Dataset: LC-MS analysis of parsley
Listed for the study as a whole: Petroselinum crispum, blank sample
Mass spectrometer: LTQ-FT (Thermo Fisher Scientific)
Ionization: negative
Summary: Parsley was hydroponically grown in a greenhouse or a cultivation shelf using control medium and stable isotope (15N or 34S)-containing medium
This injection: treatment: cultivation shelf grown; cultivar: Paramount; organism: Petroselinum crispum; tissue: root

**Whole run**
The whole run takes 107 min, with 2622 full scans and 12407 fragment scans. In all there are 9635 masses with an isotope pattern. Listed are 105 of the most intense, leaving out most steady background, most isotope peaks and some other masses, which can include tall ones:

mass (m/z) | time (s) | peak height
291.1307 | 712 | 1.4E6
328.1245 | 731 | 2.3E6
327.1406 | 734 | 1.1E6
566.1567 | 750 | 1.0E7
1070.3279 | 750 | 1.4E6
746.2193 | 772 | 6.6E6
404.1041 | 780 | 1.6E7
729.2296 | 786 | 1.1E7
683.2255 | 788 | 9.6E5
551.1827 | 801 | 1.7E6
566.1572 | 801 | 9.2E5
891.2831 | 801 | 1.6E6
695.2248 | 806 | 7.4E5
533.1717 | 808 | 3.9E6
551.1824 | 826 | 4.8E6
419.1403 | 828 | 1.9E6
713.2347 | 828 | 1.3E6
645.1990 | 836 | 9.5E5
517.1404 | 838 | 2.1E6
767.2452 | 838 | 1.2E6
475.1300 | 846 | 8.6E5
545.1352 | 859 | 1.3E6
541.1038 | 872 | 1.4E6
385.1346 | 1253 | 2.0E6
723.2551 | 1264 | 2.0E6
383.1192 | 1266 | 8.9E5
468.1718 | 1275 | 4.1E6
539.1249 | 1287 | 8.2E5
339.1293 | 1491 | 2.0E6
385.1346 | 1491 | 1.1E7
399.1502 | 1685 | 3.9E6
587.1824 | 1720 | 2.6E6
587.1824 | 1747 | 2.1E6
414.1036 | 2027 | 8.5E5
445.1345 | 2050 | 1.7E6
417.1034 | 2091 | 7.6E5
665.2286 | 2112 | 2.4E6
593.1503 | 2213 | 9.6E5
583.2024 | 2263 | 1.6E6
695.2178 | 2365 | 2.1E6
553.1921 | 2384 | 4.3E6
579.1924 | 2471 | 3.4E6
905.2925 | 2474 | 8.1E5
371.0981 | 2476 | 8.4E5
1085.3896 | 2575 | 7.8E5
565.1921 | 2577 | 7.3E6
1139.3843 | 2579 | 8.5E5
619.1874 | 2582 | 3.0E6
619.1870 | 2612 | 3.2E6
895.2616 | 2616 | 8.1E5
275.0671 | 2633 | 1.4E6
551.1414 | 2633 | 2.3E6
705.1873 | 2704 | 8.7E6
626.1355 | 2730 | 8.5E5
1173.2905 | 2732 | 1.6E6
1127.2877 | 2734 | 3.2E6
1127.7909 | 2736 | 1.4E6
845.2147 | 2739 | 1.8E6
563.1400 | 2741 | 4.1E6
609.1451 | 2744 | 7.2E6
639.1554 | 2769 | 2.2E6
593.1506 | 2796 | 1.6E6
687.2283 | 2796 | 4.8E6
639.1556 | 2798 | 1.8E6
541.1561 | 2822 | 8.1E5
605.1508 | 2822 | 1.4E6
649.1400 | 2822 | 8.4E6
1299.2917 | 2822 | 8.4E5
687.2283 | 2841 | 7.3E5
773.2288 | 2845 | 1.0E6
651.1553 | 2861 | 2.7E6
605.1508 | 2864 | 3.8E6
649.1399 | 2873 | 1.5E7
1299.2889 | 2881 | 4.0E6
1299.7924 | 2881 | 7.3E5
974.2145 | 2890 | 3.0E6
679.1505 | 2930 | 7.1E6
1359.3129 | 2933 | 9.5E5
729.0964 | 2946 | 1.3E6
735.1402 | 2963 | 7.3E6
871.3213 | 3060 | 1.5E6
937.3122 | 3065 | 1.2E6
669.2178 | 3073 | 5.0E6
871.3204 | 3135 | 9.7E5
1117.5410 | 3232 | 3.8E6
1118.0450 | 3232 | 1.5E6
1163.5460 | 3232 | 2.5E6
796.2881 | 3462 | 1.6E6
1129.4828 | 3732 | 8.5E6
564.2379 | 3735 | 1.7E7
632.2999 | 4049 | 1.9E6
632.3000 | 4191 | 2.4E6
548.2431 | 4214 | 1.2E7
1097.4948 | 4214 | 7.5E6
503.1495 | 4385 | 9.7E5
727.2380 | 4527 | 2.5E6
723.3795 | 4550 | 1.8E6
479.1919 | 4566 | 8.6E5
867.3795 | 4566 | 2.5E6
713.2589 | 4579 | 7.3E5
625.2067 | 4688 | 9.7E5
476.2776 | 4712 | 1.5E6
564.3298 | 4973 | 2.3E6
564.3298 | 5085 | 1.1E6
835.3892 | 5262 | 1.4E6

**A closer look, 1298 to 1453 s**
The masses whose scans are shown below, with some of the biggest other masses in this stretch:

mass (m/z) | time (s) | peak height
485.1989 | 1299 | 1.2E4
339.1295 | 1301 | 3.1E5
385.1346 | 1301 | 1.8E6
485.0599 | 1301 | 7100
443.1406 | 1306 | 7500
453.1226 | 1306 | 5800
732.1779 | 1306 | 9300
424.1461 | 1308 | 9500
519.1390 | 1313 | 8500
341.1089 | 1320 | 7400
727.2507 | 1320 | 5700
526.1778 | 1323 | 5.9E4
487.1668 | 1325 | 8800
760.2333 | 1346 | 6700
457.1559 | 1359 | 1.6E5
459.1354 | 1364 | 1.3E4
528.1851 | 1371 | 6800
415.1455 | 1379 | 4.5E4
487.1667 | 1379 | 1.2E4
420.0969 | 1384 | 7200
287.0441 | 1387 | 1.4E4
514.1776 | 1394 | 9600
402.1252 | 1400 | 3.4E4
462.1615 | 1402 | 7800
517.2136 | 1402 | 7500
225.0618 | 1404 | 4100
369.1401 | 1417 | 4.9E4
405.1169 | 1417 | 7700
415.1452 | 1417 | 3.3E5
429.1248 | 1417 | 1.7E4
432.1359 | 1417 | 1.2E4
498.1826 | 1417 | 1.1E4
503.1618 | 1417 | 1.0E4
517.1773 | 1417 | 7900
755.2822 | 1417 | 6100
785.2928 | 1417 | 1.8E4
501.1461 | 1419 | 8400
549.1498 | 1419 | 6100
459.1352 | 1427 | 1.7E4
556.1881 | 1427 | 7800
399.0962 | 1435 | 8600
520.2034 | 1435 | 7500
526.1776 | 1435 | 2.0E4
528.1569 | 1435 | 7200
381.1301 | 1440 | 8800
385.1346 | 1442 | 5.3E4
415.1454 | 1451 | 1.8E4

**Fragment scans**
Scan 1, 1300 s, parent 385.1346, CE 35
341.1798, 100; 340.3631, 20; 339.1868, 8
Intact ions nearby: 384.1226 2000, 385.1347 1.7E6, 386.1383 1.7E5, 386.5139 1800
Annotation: Tentative composition C14H25O12-. Another ion of the same compound would help confirm this. Some main peaks are unassigned, so the spectrum may be mixed.

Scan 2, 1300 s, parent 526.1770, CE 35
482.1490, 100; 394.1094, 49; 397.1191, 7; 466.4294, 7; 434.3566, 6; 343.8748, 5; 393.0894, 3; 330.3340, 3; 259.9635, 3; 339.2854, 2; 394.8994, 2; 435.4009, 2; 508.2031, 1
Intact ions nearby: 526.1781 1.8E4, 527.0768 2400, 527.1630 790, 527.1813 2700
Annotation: Ranked ion formulas (unconfirmed): C33H24N3O4-, score 0.39.

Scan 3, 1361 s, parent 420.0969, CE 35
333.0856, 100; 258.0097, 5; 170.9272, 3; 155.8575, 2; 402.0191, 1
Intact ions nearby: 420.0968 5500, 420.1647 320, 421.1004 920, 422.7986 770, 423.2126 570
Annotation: Ranked ion formulas (unconfirmed): C18H19N3O7P-, score 0.17.

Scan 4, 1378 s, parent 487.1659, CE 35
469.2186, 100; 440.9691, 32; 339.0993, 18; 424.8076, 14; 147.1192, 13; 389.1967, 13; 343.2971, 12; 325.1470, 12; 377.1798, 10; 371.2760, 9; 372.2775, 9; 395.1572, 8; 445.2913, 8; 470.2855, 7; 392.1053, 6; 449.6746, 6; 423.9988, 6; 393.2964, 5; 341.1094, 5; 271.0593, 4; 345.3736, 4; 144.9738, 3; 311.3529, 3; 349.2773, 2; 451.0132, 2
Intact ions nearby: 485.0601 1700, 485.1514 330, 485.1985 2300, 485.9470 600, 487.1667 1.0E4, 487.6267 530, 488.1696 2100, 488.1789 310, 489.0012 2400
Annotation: Tentative composition C18H31O15-. Some main peaks are unassigned, so the spectrum may be mixed.

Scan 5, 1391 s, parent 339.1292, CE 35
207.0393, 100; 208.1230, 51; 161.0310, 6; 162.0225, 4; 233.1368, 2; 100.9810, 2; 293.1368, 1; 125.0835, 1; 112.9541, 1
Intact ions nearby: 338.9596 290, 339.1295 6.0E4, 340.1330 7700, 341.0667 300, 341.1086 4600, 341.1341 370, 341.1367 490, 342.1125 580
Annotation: This mass peaks at the same time as that of scan 1, and the two masses fit one molecule, C13H24O10, as [M+HCOO]- there and [M-H]- here. That would make the ion C13H23O10-.

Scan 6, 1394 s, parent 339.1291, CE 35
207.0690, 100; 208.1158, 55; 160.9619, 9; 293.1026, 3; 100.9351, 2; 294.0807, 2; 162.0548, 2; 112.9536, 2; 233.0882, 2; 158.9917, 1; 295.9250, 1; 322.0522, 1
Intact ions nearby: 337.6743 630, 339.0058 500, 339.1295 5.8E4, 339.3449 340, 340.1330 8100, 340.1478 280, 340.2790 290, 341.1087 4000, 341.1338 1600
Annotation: This mass peaks at the same time as that of scan 1, and the two masses fit one molecule, C13H24O10, as [M+HCOO]- there and [M-H]- here. The ion is then C13H23O10-.

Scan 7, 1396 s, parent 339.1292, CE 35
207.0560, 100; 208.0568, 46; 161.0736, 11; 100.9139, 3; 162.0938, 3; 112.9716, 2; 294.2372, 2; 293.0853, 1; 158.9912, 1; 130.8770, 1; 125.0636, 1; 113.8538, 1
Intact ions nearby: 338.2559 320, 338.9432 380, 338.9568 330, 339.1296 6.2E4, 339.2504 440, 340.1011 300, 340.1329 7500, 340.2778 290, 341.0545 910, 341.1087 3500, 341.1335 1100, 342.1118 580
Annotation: This mass peaks at the same time as that of scan 1, and the two masses fit one molecule, C13H24O10, as [M+HCOO]- there and [M-H]- here. The ion is then C13H23O10-.

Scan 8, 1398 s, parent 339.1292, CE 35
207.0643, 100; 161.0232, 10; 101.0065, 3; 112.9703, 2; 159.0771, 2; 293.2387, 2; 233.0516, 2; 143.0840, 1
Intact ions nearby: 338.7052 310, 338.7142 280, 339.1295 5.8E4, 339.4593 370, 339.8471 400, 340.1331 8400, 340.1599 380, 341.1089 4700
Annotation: This mass peaks at the same time as that of scan 1, and the two masses fit one molecule, C13H24O10, as [M+HCOO]- there and [M-H]- here. That would make the ion C13H23O10-.

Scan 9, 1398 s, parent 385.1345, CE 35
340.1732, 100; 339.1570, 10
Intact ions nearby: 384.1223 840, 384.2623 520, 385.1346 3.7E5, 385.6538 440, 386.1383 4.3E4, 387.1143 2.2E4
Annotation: Tentative composition C14H25O12-. Another ion of the same compound would help confirm this. Some main peaks are unassigned, so the spectrum may be mixed.

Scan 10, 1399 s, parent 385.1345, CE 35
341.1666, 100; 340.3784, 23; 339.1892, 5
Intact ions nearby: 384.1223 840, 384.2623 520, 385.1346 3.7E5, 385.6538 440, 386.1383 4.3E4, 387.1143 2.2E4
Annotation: Tentative composition C14H25O12-. Another ion of the same compound would help confirm this. Some main peaks are unassigned, so the spectrum may be mixed.

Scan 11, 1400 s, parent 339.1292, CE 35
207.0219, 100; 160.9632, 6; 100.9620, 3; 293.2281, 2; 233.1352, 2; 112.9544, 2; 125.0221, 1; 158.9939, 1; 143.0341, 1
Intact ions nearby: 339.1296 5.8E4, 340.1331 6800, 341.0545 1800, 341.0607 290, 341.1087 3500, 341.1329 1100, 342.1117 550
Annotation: This mass peaks at the same time as that of scan 1, and the two masses fit one molecule, C13H24O10, as [M+HCOO]- there and [M-H]- here. So this ion is probably C13H23O10-.

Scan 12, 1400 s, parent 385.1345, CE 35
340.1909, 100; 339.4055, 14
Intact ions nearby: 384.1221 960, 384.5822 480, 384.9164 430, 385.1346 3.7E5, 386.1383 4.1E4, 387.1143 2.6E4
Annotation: Tentative composition C14H25O12-. Another ion of the same compound would help confirm this. Some main peaks are unassigned, so the spectrum may be mixed.

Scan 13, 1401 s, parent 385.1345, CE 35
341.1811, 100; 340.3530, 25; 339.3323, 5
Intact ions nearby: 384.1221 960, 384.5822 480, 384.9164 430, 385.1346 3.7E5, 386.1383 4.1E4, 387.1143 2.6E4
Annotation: Tentative composition C14H25O12-. Another ion of the same compound would help confirm this. Some main peaks are unassigned, so the spectrum may be mixed.

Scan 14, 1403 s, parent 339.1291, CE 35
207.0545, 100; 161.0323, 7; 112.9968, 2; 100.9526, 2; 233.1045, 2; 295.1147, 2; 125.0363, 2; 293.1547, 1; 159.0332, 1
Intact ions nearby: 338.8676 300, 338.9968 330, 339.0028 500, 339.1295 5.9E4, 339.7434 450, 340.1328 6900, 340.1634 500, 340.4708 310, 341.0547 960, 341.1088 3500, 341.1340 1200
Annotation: This mass peaks at the same time as that of scan 1, and together they fit one molecule, C13H24O10, as [M+HCOO]- there and [M-H]- here. So this ion is probably C13H23O10-.

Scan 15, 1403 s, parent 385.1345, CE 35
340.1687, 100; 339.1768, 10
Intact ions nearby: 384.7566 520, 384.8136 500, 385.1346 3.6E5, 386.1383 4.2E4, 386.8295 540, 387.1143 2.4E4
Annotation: Tentative composition C14H25O12-. Another ion of the same compound would help confirm this. Some main peaks are unassigned, so the spectrum may be mixed.

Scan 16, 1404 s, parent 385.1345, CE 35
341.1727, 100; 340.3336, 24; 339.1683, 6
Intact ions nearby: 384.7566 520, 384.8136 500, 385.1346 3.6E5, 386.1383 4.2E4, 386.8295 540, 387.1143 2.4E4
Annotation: Tentative composition C14H25O12-. Another ion of the same compound would help confirm this. Some main peaks are unassigned, so the spectrum may be mixed.

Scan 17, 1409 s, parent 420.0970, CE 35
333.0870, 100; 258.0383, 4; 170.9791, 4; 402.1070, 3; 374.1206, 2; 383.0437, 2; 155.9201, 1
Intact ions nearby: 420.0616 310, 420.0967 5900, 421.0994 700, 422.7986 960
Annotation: Ranked ion formulas (unconfirmed): C16H22NO10S-, score 0.77. If right, neutral C16H23NO10S, [M-H]-.

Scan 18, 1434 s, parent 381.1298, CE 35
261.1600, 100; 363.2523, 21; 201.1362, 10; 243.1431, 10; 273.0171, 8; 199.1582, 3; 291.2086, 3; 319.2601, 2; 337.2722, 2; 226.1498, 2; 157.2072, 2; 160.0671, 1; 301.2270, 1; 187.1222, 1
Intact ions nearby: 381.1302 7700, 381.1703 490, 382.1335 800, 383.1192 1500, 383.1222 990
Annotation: Ranked ion formulas (unconfirmed): C17H21N2O8-, score 0.34.

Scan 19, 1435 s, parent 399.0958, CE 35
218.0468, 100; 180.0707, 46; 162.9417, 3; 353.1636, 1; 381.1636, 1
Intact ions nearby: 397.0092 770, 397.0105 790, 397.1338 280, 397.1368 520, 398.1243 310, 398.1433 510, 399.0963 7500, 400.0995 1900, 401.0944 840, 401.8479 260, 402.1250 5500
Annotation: Ranked ion formulas (unconfirmed): C17H20ClN2O7-, score 0.13.

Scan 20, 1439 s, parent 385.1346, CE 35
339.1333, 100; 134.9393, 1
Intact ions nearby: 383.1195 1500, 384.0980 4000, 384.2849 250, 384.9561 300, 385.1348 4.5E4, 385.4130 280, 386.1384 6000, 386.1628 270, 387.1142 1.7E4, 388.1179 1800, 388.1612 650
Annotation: Tentative composition C14H25O12-.

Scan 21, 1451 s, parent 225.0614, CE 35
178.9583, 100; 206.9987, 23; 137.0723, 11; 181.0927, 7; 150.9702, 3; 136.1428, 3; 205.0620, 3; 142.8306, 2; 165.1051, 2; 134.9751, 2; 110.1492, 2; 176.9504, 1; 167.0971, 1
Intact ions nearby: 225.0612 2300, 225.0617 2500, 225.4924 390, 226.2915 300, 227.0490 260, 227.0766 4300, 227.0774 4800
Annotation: Tentative composition C7H13O8-. This scan alone may not settle the call. Some main peaks are unassigned, so the spectrum may be mixed. The spectrum may be mixed.

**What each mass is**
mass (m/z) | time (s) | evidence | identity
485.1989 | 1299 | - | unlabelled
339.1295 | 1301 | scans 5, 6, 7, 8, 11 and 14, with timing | probably [M-H]- of the molecule that gives 385.1346 (tentatively C13H24O10)
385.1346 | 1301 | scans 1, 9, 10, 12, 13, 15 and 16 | tentatively C14H25O12- (the spectrum may be mixed), which with 339.1295 and 453.1226 fits [M+HCOO]- of C13H24O10
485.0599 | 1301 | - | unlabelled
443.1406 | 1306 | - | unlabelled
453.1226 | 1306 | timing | probably [M+HCOO+HCOONa]- of the molecule that gives 385.1346 (tentatively C13H24O10)
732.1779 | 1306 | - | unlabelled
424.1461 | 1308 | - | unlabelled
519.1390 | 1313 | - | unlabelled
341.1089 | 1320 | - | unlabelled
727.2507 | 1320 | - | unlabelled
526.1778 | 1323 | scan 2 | unlabelled
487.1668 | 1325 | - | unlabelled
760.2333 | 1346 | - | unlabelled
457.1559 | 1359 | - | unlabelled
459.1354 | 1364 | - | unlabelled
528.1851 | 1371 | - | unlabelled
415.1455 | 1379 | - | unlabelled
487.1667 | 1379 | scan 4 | tentatively C18H31O15- (the spectrum may be mixed)
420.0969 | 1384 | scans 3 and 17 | unlabelled
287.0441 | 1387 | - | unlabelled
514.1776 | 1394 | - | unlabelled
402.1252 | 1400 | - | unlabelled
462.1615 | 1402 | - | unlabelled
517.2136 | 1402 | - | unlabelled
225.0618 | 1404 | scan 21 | tentatively C7H13O8- (the spectrum may be mixed)
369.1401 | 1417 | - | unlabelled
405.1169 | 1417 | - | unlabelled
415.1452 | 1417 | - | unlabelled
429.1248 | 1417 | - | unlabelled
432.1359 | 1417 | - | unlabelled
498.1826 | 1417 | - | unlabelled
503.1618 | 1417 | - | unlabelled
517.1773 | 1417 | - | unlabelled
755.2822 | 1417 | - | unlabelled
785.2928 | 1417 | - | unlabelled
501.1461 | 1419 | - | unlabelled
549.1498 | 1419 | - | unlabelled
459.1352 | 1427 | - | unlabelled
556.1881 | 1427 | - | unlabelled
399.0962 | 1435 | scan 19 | unlabelled
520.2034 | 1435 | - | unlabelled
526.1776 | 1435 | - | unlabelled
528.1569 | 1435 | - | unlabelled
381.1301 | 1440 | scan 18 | unlabelled
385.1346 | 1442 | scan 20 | tentatively C14H25O12-
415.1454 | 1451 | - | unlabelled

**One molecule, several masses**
- At 1301 s, 3 masses probably come from one molecule, C13H24O10: 385.1346 [M+HCOO]-, 339.1295 [M-H]- and 453.1226 [M+HCOO+HCOONa]-.